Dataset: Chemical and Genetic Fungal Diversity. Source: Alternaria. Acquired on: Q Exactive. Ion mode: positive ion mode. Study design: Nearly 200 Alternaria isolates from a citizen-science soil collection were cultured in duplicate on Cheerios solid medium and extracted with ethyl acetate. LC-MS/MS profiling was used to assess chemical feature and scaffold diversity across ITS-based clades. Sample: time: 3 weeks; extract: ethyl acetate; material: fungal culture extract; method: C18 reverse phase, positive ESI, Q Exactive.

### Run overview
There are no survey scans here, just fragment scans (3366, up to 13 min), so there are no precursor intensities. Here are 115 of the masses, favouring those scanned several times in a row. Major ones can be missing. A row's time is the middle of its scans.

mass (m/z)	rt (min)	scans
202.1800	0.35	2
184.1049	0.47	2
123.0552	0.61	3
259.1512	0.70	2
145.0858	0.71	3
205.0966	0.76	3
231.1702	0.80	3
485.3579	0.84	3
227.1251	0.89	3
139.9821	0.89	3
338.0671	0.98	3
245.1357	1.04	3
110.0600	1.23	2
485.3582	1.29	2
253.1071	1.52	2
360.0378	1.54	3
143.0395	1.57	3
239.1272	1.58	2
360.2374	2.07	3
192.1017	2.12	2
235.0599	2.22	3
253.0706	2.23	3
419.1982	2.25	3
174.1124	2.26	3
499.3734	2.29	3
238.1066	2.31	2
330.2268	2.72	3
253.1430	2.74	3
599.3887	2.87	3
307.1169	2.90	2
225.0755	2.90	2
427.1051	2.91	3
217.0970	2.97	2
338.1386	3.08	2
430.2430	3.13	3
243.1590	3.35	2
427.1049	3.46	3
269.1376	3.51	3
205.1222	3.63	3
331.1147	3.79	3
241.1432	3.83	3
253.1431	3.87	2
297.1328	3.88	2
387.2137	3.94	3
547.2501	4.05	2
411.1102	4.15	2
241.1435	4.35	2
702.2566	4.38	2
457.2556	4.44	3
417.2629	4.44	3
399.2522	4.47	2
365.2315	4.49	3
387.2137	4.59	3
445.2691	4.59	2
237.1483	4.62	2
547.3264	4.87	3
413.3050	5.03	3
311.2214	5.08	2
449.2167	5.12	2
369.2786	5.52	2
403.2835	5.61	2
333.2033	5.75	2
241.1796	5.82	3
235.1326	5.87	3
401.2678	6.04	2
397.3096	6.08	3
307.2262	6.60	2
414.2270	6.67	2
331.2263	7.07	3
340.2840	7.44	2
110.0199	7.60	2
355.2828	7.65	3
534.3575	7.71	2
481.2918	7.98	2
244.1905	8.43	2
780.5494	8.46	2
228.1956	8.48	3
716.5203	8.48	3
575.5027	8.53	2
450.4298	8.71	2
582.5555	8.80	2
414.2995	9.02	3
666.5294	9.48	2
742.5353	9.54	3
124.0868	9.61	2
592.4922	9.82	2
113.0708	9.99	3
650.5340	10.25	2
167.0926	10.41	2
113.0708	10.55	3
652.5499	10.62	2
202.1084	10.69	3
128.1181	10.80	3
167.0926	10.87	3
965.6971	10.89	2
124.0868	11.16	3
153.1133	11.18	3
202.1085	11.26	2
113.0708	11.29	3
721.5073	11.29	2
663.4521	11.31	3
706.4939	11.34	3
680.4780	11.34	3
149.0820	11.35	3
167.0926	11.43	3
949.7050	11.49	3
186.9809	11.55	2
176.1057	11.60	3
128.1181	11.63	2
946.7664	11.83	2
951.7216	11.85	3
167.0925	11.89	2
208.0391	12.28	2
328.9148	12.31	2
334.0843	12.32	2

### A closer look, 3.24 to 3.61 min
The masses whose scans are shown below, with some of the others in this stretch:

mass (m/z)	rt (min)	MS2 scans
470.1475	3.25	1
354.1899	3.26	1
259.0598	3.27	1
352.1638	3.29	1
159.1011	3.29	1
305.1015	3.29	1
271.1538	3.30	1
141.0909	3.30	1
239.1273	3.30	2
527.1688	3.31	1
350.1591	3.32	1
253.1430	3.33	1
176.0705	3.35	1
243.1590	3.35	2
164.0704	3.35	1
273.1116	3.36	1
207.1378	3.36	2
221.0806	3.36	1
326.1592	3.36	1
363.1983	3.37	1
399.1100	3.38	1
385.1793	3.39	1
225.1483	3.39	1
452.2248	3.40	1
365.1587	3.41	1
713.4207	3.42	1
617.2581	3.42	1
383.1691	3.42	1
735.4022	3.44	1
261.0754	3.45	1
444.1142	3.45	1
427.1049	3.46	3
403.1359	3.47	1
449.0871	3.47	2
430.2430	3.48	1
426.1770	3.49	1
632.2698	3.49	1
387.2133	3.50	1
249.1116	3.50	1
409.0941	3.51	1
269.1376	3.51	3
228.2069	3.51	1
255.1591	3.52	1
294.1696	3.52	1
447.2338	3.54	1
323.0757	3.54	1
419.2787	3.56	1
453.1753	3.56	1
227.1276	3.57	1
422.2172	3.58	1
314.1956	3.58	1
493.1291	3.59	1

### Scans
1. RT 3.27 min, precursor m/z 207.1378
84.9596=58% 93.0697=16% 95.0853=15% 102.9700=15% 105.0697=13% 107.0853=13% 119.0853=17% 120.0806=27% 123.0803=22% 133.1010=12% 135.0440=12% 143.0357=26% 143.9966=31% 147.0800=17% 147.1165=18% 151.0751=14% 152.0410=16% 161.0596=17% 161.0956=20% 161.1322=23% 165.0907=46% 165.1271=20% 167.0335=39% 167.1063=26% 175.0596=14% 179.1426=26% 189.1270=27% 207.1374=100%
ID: Losses from the precursor: H2O to 189.1270, CO to 179.1426, C3H6 to 165.0907, CH2O2 to 161.1322. By mass alone: 165.1271 C11H17O+, 161.1322 C12H17+, 147.1165 C11H15+, 133.1010 C10H13+, 123.0803 C8H11O+, 119.0853 C9H11+, 107.0853 C8H11+, 105.0697 C8H9+, 95.0853 C7H11+, 93.0697 C7H9+. No formula scored well. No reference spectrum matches.

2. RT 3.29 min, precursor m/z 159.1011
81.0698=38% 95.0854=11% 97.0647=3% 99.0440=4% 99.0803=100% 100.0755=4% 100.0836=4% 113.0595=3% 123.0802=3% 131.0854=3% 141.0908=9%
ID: C8H15O3+; most likely C8H14O3 as [M+H]+. No structure assigned.
Fragment ions:
141.0908: C8H13O2+ loss of H2O
99.0803: C6H11O+ loss of C2H4O2
95.0854: C7H11+ loss of CH2O2 + H2O
81.0698: C6H9+ loss of C2H6O3

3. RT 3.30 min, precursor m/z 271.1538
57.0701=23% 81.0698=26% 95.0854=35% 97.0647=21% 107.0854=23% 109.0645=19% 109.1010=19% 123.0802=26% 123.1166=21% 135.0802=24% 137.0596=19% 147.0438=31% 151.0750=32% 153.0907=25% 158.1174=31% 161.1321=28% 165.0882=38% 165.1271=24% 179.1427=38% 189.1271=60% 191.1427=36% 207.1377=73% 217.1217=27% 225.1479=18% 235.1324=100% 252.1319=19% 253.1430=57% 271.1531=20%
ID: C14H23O5+; most likely C14H22O5 as [M+H]+. No structure assigned.
Fragment ions:
271.1531: C14H23O5+ precursor
253.1430: C14H21O4+ loss of H2O
235.1324: C14H19O3+ loss of 2 H2O
225.1479: C13H21O3+ loss of CH2O2
217.1217: C14H17O2+ loss of 3 H2O
207.1377: C13H19O2+ loss of CH2O2 + H2O
191.1427: C13H19O+ loss of CH4O4
189.1271: C13H17O+
179.1427: C12H19O+ loss of C2H4O4
165.1271: C11H17O+
161.1321: C12H17+
153.0907: C9H13O2+
151.0750: C9H11O2+
147.0438: C9H7O2+
137.0596: C8H9O2+
135.0802: C9H11O+
123.1166: C9H15+
123.0802: C8H11O+
109.1010: C8H13+
109.0645: C7H9O+
107.0854: C8H11+
97.0647: C6H9O+
95.0854: C7H11+
81.0698: C6H9+
57.0701: C4H9+

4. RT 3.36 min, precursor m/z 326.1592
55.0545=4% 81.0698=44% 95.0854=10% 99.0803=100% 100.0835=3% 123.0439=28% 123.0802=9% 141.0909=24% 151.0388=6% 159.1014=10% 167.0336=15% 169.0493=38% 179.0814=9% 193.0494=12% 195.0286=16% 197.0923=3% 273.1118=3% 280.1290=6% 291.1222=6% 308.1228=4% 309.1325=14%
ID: Tentatively 11-Hydroxycurvularin, CC1CCCC(O)CC(=O)c2c(O)cc(O)cc2CC(=O)O1 (C16H20O6, [M+NH4]+).
Possible structures for C16H20O6 [M+NH4]+ (probability):
0.52 11-Hydroxycurvularin, CC1CCCC(O)CC(=O)c2c(O)cc(O)cc2CC(=O)O1
0.04 Sumalactone A, CC(O)CC1CCCC(=O)c2c(O)cc(O)cc2CC(=O)O1
0.03 Curvulone C, CC1CCCC(CC(=O)c2c(O)cc(O)cc2CC(=O)O)O1
0.41 none of these
Fragment ions:
309.1325: C16H21O6+ loss of NH3
291.1222: C16H19O5+ loss of H2O + NH3
195.0286: C9H7O5+
193.0494: C10H9O4+
169.0493: C8H9O4+
167.0336: C8H7O4+
159.1014: C8H15O3+
151.0388: C8H7O3+
141.0909: C8H13O2+
123.0802: C8H11O+
123.0439: C7H7O2+
99.0803: C6H11O+
95.0854: C7H11+
81.0698: C6H9+

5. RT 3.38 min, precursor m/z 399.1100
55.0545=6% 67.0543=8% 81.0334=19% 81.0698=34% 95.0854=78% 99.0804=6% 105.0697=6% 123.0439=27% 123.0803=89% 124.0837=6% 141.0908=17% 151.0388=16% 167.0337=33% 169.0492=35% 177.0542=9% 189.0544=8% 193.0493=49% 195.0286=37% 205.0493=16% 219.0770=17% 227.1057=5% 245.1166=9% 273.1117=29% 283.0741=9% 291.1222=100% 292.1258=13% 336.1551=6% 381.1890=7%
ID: C18H23O8S+; most likely C18H22O8S as [M+H]+. No structure assigned. Likely class: Macrolides and analogues.
Possible structures for C18H22O8S [M+H]+ (probability):
0.11 CC1CCCC(S(=O)CC(=O)O)CC(=O)c2c(O)cc(O)cc2CC(=O)O1 (in silico)
0.04 CC1CCCC(SC(O)C(=O)O)CC(=O)c2c(O)cc(O)cc2CC(=O)O1 (in silico)
0.85 none of these
Fragment ions:
291.1222: C16H19O5+
273.1117: C16H17O4+
245.1166: C15H17O3+
227.1057: C15H15O2+
205.0493: C11H9O4+
195.0286: C9H7O5+
193.0493: C10H9O4+
189.0544: C11H9O3+
177.0542: C10H9O3+
169.0492: C8H9O4+
167.0337: C8H7O4+
151.0388: C8H7O3+
141.0908: C8H13O2+
123.0803: C8H11O+
123.0439: C7H7O2+
105.0697: C8H9+
99.0804: C6H11O+
95.0854: C7H11+
81.0698: C6H9+
81.0334: C5H5O+
67.0543: C5H7+
55.0545: C4H7+

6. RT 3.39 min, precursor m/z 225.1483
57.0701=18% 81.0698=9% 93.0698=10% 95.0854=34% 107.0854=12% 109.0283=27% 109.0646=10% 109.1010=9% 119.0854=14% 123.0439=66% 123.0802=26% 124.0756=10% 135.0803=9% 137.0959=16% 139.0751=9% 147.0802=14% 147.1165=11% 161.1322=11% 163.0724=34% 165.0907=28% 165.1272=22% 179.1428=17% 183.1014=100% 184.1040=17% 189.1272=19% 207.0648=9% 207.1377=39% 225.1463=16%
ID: The ion is C13H21O3+.
Fragment ions:
225.1463: C13H21O3+ precursor
207.1377: C13H19O2+ loss of H2O
189.1272: C13H17O+ loss of 2 H2O
183.1014: C10H15O3+ loss of C3H6
179.1428: C12H19O+ loss of CH2O2
165.1272: C11H17O+ loss of C2H4O2
165.0907: C10H13O2+ loss of C3H8O
161.1322: C12H17+ loss of CH2O2 + H2O
147.1165: C11H15+ loss of C2H6O3
147.0802: C10H11O+
139.0751: C8H11O2+ loss of C5H10O
137.0959: C9H13O+ loss of C4H8O2
135.0803: C9H11O+ loss of C4H10O2
123.0802: C8H11O+
123.0439: C7H7O2+
119.0854: C9H11+
109.1010: C8H13+
109.0646: C7H9O+
109.0283: C6H5O2+
107.0854: C8H11+
95.0854: C7H11+
93.0698: C7H9+
81.0698: C6H9+
57.0701: C4H9+

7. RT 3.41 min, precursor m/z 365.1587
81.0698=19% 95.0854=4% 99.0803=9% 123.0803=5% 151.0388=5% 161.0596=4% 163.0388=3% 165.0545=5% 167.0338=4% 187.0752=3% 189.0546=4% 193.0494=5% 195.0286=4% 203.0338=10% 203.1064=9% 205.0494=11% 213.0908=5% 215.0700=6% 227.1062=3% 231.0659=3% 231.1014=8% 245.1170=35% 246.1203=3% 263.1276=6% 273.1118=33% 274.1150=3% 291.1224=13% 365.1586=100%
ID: The ion is C19H25O7+.
Fragment ions:
365.1586: C19H25O7+ precursor
291.1224: C16H19O5+ loss of C3H6O2
273.1118: C16H17O4+ loss of C3H8O3
263.1276: C15H19O4+
245.1170: C15H17O3+
231.1014: C14H15O3+
231.0659: C13H11O4+
227.1062: C15H15O2+
215.0700: C13H11O3+
213.0908: C14H13O2+
205.0494: C11H9O4+
203.1064: C13H15O2+
203.0338: C11H7O4+
195.0286: C9H7O5+
193.0494: C10H9O4+
189.0546: C11H9O3+
187.0752: C12H11O2+
167.0338: C8H7O4+
165.0545: C9H9O3+
163.0388: C9H7O3+
161.0596: C10H9O2+
151.0388: C8H7O3+
123.0803: C8H11O+
99.0803: C6H11O+
95.0854: C7H11+
81.0698: C6H9+

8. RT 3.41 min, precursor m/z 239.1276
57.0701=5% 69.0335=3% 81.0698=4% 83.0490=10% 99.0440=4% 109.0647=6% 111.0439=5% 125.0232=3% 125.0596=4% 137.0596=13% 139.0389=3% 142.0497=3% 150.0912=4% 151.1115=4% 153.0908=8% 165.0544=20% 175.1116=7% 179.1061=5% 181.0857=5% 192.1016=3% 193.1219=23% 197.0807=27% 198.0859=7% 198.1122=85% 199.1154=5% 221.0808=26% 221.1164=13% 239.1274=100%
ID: C13H19O4+; most likely C13H18O4 as [M+H]+. No structure assigned.
Fragment ions:
239.1274: C13H19O4+ precursor
221.1164: C13H17O3+ loss of H2O
197.0807: C10H13O4+ loss of C3H6
193.1219: C12H17O2+ loss of CH2O2
181.0857: C10H13O3+ loss of C3H6O
179.1061: C11H15O2+ loss of C2H4O2
175.1116: C12H15O+ loss of CH2O2 + H2O
165.0544: C9H9O3+ loss of C4H10O
153.0908: C9H13O2+ loss of C4H6O2
151.1115: C10H15O+ loss of C3H4O3
137.0596: C8H9O2+
125.0596: C7H9O2+
125.0232: C6H5O3+
111.0439: C6H7O2+
109.0647: C7H9O+
99.0440: C5H7O2+
83.0490: C5H7O+
81.0698: C6H9+
57.0701: C4H9+

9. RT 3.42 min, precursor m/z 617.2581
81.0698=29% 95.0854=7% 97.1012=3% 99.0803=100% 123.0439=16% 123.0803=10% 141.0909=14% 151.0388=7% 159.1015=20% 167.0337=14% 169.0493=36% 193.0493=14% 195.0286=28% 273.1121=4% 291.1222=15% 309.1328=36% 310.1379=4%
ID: Appears at about the same time as scan 4, and together they fit one molecule, C16H20O6, as [M+NH4]+ there and [2M+H]+ here. The ion is then C32H41O12+.
Fragment ions:
309.1328: C16H21O6+
291.1222: C16H19O5+
195.0286: C9H7O5+
193.0493: C10H9O4+
169.0493: C8H9O4+
167.0337: C8H7O4+
159.1015: C8H15O3+
151.0388: C8H7O3+
141.0909: C8H13O2+
123.0803: C8H11O+
123.0439: C7H7O2+
99.0803: C6H11O+
95.0854: C7H11+
81.0698: C6H9+

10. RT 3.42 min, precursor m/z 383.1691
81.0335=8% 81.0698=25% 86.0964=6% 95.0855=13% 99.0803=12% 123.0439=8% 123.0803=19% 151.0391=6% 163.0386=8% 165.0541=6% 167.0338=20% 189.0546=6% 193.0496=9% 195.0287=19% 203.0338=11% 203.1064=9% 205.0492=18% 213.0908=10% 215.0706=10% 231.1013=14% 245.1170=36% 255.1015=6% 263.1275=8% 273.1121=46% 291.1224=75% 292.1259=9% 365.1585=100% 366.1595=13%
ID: C19H27O8+; most likely C19H26O8 as [M+H]+. No structure assigned.
Fragment ions:
365.1585: C19H25O7+ loss of H2O
291.1224: C16H19O5+ loss of C3H8O3
273.1121: C16H17O4+
263.1275: C15H19O4+
255.1015: C16H15O3+
245.1170: C15H17O3+
231.1013: C14H15O3+
205.0492: C11H9O4+
203.1064: C13H15O2+
203.0338: C11H7O4+
195.0287: C9H7O5+
193.0496: C10H9O4+
189.0546: C11H9O3+
167.0338: C8H7O4+
165.0541: C9H9O3+
163.0386: C9H7O3+
151.0391: C8H7O3+
123.0803: C8H11O+
123.0439: C7H7O2+
99.0803: C6H11O+
95.0855: C7H11+
81.0698: C6H9+
81.0335: C5H5O+

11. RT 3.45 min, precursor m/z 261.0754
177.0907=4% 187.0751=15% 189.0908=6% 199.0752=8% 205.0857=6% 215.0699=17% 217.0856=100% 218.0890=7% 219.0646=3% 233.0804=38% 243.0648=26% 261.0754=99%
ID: C14H13O5+; most likely C14H12O5 as [M+H]+. No structure assigned.
Possible structures (probability):
0.19 1-deoxyrubralactone, COc1cc(O)c2c(=O)oc3c(c2c1)C(C)CC3=O as [M+H]+
0.07 Alternarienonic acid, COc1cc(O)c(C(=O)O)c(C2=C(C)CC(O)C2=O)c1 as [M+H-H2O]+
0.74 none of these
Fragment ions:
261.0754: C14H13O5+ precursor
243.0648: C14H11O4+ loss of H2O
233.0804: C13H13O4+ loss of CO
217.0856: C13H13O3+ loss of CO2
215.0699: C13H11O3+ loss of CH2O2
205.0857: C12H13O3+ loss of C2O2
199.0752: C13H11O2+ loss of CH2O3
189.0908: C12H13O2+ loss of C2O3
187.0751: C12H11O2+ loss of C2H2O3
177.0907: C11H13O2+ loss of C3O3

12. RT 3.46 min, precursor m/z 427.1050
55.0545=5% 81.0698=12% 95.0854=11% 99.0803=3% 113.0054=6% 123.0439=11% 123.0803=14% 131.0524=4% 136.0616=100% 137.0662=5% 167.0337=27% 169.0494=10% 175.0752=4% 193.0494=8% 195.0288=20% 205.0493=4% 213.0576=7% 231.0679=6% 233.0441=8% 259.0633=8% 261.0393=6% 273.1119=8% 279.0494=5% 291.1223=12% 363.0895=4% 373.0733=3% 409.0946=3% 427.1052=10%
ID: C19H23O9S+; most likely C19H22O9S as [M+H]+. No structure assigned.
Possible structures for C19H22O9S [M+H]+ (probability):
0.13 Cyclosulfoxicurvularin, CC1CCCC2C(C(=O)c3c(O)cc(O)cc3CC(=O)O1)C(O)(C(=O)O)C[S+]2[O-]
0.87 none of these
Fragment ions:
427.1052: C19H23O9S+ precursor
291.1223: C16H19O5+
279.0494: C13H11O7+
273.1119: C16H17O4+
261.0393: C13H9O6+
259.0633: C11H15O5S+
233.0441: C12H9O5+
231.0679: C10H15O4S+
213.0576: C10H13O3S+
195.0288: C9H7O5+
193.0494: C10H9O4+
175.0752: C11H11O2+
169.0494: C8H9O4+
167.0337: C8H7O4+
123.0803: C8H11O+
123.0439: C7H7O2+
113.0054: C5H5OS+
95.0854: C7H11+
81.0698: C6H9+
55.0545: C4H7+

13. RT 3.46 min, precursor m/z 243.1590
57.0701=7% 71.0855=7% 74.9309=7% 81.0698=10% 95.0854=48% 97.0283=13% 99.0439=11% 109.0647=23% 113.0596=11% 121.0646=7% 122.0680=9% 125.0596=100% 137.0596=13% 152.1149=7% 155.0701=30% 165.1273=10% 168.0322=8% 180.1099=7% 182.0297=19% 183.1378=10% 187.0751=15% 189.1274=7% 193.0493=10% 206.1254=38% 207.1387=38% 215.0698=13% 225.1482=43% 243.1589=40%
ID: The ion is C13H23O4+.
Fragment ions:
243.1589: C13H23O4+ precursor
225.1482: C13H21O3+ loss of H2O
189.1274: C13H17O+ loss of 3 H2O
183.1378: C11H19O2+ loss of C2H4O2
165.1273: C11H17O+ loss of C2H6O3
155.0701: C8H11O3+ loss of C5H12O
125.0596: C7H9O2+
121.0646: C8H9O+
113.0596: C6H9O2+
109.0647: C7H9O+
99.0439: C5H7O2+
97.0283: C5H5O2+
95.0854: C7H11+
81.0698: C6H9+
71.0855: C5H11+
57.0701: C4H9+

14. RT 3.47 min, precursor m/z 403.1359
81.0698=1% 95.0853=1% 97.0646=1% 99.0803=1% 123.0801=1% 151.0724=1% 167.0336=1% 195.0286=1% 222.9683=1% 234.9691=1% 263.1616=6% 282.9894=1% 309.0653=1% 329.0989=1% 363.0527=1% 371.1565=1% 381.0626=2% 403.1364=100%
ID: Best ion formula, uncertain: C19H24NaO8+.

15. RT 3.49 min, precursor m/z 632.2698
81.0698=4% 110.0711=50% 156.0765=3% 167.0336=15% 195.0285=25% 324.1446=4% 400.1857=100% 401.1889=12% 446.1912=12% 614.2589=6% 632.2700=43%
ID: C33H38N5O8+; most likely C33H37N5O8 as [M+H]+. No structure assigned. Likely class: Carboxylic acids and derivatives.
Fragment ions:
632.2700: C33H38N5O8+ precursor
614.2589: C33H36N5O7+ loss of H2O
446.1912: C22H28N3O7+
400.1857: C21H26N3O5+
195.0285: C9H7O5+
167.0336: C8H7O4+
110.0711: C5H8N3+

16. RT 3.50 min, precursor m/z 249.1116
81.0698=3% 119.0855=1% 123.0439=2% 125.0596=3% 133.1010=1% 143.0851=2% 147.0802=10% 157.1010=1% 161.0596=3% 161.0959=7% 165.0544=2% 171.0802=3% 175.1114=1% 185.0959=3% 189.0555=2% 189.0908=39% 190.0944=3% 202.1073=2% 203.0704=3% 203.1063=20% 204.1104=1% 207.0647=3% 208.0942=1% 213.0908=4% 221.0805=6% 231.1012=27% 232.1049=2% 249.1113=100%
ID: C14H17O4+; most likely C14H16O4 as [M+H]+. No structure assigned.
Possible structures for C14H16O4 [M+H]+ (probability):
0.13 CC1=C2CC34CC(=O)OC3CC(C)(O4)C2CC1=O
0.04 Dykellic acid, C=C1C=C(CCC(=O)O)C(=O)OC1C=CC=CC
0.03 CC1CCC23CC(=O)OC2C2(C)C(=O)C=CC12O3
0.80 none of these
Fragment ions:
249.1113: C14H17O4+ precursor
231.1012: C14H15O3+ loss of H2O
221.0805: C12H13O4+ loss of C2H4
213.0908: C14H13O2+ loss of 2 H2O
207.0647: C11H11O4+ loss of C3H6
203.1063: C13H15O2+ loss of CH2O2
203.0704: C12H11O3+ loss of C2H6O
189.0908: C12H13O2+ loss of C2H4O2
185.0959: C13H13O+ loss of CH2O2 + H2O
171.0802: C12H11O+ loss of C2H6O3
165.0544: C9H9O3+ loss of C5H8O
161.0959: C11H13O+ loss of C3H4O3
161.0596: C10H9O2+ loss of C4H8O2
147.0802: C10H11O+
125.0596: C7H9O2+
123.0439: C7H7O2+
81.0698: C6H9+

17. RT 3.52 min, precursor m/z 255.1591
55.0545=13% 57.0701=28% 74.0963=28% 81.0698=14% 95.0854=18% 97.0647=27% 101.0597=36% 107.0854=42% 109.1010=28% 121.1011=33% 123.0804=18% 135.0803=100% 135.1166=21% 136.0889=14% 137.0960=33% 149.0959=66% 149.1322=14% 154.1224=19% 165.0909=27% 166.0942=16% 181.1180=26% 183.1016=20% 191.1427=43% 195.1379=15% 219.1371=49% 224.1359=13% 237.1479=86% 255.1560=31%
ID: The ion is C14H23O4+.
Fragment ions:
255.1560: C14H23O4+ precursor
237.1479: C14H21O3+ loss of H2O
219.1371: C14H19O2+ loss of 2 H2O
195.1379: C12H19O2+ loss of C2H4O2
191.1427: C13H19O+ loss of CH2O2 + H2O
183.1016: C10H15O3+ loss of C4H8O
165.0909: C10H13O2+ loss of C4H10O2
149.1322: C11H17+
149.0959: C10H13O+
137.0960: C9H13O+
136.0889: C9H12O+•
135.1166: C10H15+
135.0803: C9H11O+
123.0804: C8H11O+
109.1010: C8H13+
107.0854: C8H11+
101.0597: C5H9O2+
97.0647: C6H9O+
95.0854: C7H11+
81.0698: C6H9+
57.0701: C4H9+
55.0545: C4H7+

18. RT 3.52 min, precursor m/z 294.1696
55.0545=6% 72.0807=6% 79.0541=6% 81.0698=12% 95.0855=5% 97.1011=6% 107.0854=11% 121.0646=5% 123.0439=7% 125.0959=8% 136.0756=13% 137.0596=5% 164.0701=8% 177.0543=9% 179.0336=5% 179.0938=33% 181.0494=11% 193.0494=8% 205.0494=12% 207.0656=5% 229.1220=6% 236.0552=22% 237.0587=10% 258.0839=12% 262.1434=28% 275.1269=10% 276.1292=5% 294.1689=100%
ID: The ion is C16H24NO4+.
Fragment ions:
294.1689: C16H24NO4+ precursor
262.1434: C15H20NO3+ loss of CH4O
229.1220: C15H17O2+
207.0656: C11H11O4+ loss of C5H13N
193.0494: C10H9O4+
181.0494: C9H9O4+
179.0938: C10H13NO2+•
179.0336: C9H7O4+
177.0543: C10H9O3+
164.0701: C9H10NO2+
137.0596: C8H9O2+
136.0756: C8H10NO+
125.0959: C8H13O+
123.0439: C7H7O2+
121.0646: C8H9O+
107.0854: C8H11+
97.1011: C7H13+
95.0855: C7H11+
81.0698: C6H9+
79.0541: C6H7+
72.0807: C4H10N+
55.0545: C4H7+

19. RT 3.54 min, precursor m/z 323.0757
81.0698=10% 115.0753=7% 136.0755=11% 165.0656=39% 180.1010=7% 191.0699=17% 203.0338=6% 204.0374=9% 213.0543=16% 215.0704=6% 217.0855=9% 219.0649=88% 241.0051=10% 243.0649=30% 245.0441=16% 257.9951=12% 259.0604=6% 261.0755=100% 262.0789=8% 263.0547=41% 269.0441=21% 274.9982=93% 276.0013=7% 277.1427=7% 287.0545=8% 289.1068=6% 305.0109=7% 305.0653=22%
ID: C15H15O8+; most likely C15H14O8 as [M+H]+. No structure assigned.
Possible structures for C15H14O8 [M+H]+ (probability):
0.32 COc1cc(O)c(C(=O)O)c(C2=CC(=O)OC2(C)CC(=O)O)c1
0.08 COc1cc(O)c2c(c1)C1(CC(=O)O)OC(=O)CC1(C)OC2=O
0.06 COc1cc(O)c2c(c1)C(=CC(=O)O)C(C)(CC(=O)O)OC2=O
0.54 none of these
Fragment ions:
305.0653: C15H13O7+ loss of H2O
287.0545: C15H11O6+ loss of 2 H2O
269.0441: C15H9O5+ loss of 3 H2O
263.0547: C13H11O6+ loss of C2H4O2
261.0755: C14H13O5+ loss of CH2O3
259.0604: C14H11O5+ loss of CH2O2 + H2O
245.0441: C13H9O5+ loss of C2H6O3
243.0649: C14H11O4+ loss of CH4O4
219.0649: C12H11O4+
217.0855: C13H13O3+
215.0704: C13H11O3+
213.0543: C13H9O3+
203.0338: C11H7O4+
191.0699: C11H11O3+
81.0698: C6H9+

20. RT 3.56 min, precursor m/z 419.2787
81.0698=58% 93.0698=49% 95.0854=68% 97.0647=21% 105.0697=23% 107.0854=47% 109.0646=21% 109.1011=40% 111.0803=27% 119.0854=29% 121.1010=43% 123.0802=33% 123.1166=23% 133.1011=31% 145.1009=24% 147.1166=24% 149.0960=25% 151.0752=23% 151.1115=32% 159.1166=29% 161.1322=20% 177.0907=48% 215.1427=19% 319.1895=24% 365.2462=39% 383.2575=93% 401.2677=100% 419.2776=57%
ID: C25H39O5+; most likely C25H38O5 as [M+H]+. No structure assigned.
Fragment ions:
419.2776: C25H39O5+ precursor
401.2677: C25H37O4+ loss of H2O
383.2575: C25H35O3+ loss of 2 H2O
365.2462: C25H33O2+ loss of 3 H2O
319.1895: C19H27O4+
215.1427: C15H19O+
177.0907: C11H13O2+
161.1322: C12H17+
159.1166: C12H15+
151.1115: C10H15O+
151.0752: C9H11O2+
149.0960: C10H13O+
147.1166: C11H15+
145.1009: C11H13+
133.1011: C10H13+
123.1166: C9H15+
123.0802: C8H11O+
119.0854: C9H11+
111.0803: C7H11O+
109.1011: C8H13+
109.0646: C7H9O+
107.0854: C8H11+
105.0697: C8H9+
97.0647: C6H9O+
95.0854: C7H11+
93.0698: C7H9+
81.0698: C6H9+

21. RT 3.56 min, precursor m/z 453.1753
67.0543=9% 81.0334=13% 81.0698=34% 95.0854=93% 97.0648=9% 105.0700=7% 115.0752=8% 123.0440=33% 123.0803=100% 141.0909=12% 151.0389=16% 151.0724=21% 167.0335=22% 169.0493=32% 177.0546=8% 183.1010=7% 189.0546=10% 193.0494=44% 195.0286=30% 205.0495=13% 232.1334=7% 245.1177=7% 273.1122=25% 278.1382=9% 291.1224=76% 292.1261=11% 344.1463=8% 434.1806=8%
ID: C22H29O10+; most likely C22H28O10 as [M+H]+. No structure assigned.
Fragment ions:
291.1224: C16H19O5+
273.1122: C16H17O4+
245.1177: C15H17O3+
205.0495: C11H9O4+
195.0286: C9H7O5+
193.0494: C10H9O4+
189.0546: C11H9O3+
183.1010: C10H15O3+
177.0546: C10H9O3+
169.0493: C8H9O4+
167.0335: C8H7O4+
151.0389: C8H7O3+
141.0909: C8H13O2+
123.0803: C8H11O+
123.0440: C7H7O2+
115.0752: C6H11O2+
105.0700: C8H9+
97.0648: C6H9O+
95.0854: C7H11+
81.0698: C6H9+
81.0334: C5H5O+
67.0543: C5H7+

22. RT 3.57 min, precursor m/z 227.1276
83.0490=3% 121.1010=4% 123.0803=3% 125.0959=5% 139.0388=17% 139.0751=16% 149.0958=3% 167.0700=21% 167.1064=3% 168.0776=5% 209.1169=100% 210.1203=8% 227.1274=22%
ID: C12H19O4+; most likely C12H18O4 as [M+H]+. No structure assigned. Likely class: Pyrans.
Possible structures for C12H18O4 [M+H]+ (probability):
0.31 Scopupyrone, COc1cc(C(C)CC(C)O)oc(=O)c1C
0.69 none of these
Fragment ions:
227.1274: C12H19O4+ precursor
209.1169: C12H17O3+ loss of H2O
167.0700: C9H11O3+ loss of C3H8O
139.0751: C8H11O2+ loss of C4H8O2
139.0388: C7H7O3+ loss of C5H12O
125.0959: C8H13O+

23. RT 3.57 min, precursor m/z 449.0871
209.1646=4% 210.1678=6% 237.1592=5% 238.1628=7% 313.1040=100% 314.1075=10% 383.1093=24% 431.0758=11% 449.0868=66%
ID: Appears at about the same time as scan 12, and together they fit one molecule, C19H22O9S, as [M+H]+ there and [M+Na]+ here. Tentatively Cyclosulfoxicurvularin, CC1CCCC2C(C(=O)c3c(O)cc(O)cc3CC(=O)O1)C(O)(C(=O)O)C[S+]2[O-] (C19H22O9S, [M+Na]+).
Possible structures for C19H22O9S [M+Na]+ (probability):
0.66 Cyclosulfoxicurvularin, CC1CCCC2C(C(=O)c3c(O)cc(O)cc3CC(=O)O1)C(O)(C(=O)O)C[S+]2[O-]
0.03 CC1CCCC(S(=O)CC(=O)C(=O)O)CC(=O)c2c(O)cc(O)cc2CC(=O)O1 (in silico)
0.31 none of these
Fragment ions:
449.0868: C19H22NaO9S+ precursor
431.0758: C19H20NaO8S+ loss of H2O
383.1093: C19H20NaO7+ loss of H2O2S
313.1040: C16H18NaO5+

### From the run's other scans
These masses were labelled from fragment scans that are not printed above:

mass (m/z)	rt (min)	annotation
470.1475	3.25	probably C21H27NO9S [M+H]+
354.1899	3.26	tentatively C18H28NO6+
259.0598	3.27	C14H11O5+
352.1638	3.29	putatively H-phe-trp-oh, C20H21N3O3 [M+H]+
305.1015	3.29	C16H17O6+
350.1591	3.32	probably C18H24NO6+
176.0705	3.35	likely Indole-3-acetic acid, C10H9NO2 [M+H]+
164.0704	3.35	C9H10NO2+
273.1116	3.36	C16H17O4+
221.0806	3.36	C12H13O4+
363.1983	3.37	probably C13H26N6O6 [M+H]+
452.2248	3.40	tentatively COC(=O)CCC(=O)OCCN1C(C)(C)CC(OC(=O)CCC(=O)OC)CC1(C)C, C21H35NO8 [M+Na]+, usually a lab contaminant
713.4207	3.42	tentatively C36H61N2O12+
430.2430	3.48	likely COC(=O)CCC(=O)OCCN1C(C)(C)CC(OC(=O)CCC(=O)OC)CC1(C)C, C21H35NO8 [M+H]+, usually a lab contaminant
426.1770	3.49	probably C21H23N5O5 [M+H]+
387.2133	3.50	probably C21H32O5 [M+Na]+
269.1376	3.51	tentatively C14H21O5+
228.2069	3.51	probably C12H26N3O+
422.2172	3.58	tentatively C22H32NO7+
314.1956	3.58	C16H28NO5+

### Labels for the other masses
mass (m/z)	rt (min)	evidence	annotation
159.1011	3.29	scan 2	probably C8H14O3 [M+H]+
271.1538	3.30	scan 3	probably C14H22O5 [M+H]+
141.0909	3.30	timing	probably [M+H-H2O]+ of the molecule that gives 159.1011 (C8H14O3)
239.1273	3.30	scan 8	probably C13H18O4 [M+H]+
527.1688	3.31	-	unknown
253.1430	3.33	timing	probably [M+H-H2O]+ of the molecule that gives 271.1538 (C14H22O5)
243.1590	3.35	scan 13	C13H23O4+
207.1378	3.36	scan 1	unknown
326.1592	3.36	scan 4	tentatively 11-Hydroxycurvularin, C16H20O6 [M+NH4]+
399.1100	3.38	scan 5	probably C18H22O8S [M+H]+
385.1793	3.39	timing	probably [M+Na]+ of the molecule that gives 363.1983 (C13H26N6O6)
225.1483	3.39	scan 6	C13H21O3+
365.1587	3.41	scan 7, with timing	probably [M+H-H2O]+ of the molecule that gives 383.1691 (C19H26O8)
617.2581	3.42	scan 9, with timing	probably [2M+H]+ of the molecule that gives 326.1592 (tentatively 11-Hydroxycurvularin)
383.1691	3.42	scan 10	probably C19H26O8 [M+H]+
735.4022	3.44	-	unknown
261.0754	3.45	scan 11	probably C14H12O5 [M+H]+
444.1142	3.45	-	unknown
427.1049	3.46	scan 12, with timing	probably [M+H]+ of the molecule that gives 449.0871 (tentatively Cyclosulfoxicurvularin)
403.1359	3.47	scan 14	tentatively C19H24NaO8+
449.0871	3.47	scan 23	tentatively Cyclosulfoxicurvularin, C19H22O9S [M+Na]+
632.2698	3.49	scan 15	probably C33H37N5O8 [M+H]+
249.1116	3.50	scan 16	probably C14H16O4 [M+H]+
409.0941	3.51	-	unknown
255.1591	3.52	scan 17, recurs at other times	C14H23O4+ (perhaps background, or a peak's tail)
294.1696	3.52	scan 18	C16H24NO4+
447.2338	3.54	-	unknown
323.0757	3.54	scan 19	probably C15H14O8 [M+H]+
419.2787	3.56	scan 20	probably C25H38O5 [M+H]+
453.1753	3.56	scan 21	probably C22H28O10 [M+H]+
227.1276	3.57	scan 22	probably C12H18O4 [M+H]+
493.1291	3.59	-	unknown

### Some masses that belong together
- At 3.29 min, 2 masses probably come from one molecule, C8H14O3: 159.1011 [M+H]+ and 141.0909 [M+H-H2O]+.
- At 3.30 min, 2 masses probably come from one molecule, C14H22O5: 271.1538 [M+H]+ and 253.1430 [M+H-H2O]+.
- At 3.36 min, 2 masses probably come from one molecule, tentatively 11-Hydroxycurvularin (C16H20O6): 326.1592 [M+NH4]+ and 617.2581 [2M+H]+.
- At 3.37 min, 2 masses probably come from one molecule, C13H26N6O6: 363.1983 [M+H]+ and 385.1793 [M+Na]+.
- At 3.42 min, 2 masses probably come from one molecule, C19H26O8: 383.1691 [M+H]+ and 365.1587 [M+H-H2O]+.
- At 3.47 min, 2 masses probably come from one molecule, tentatively Cyclosulfoxicurvularin (C19H22O9S): 449.0871 [M+Na]+ and 427.1049 [M+H]+.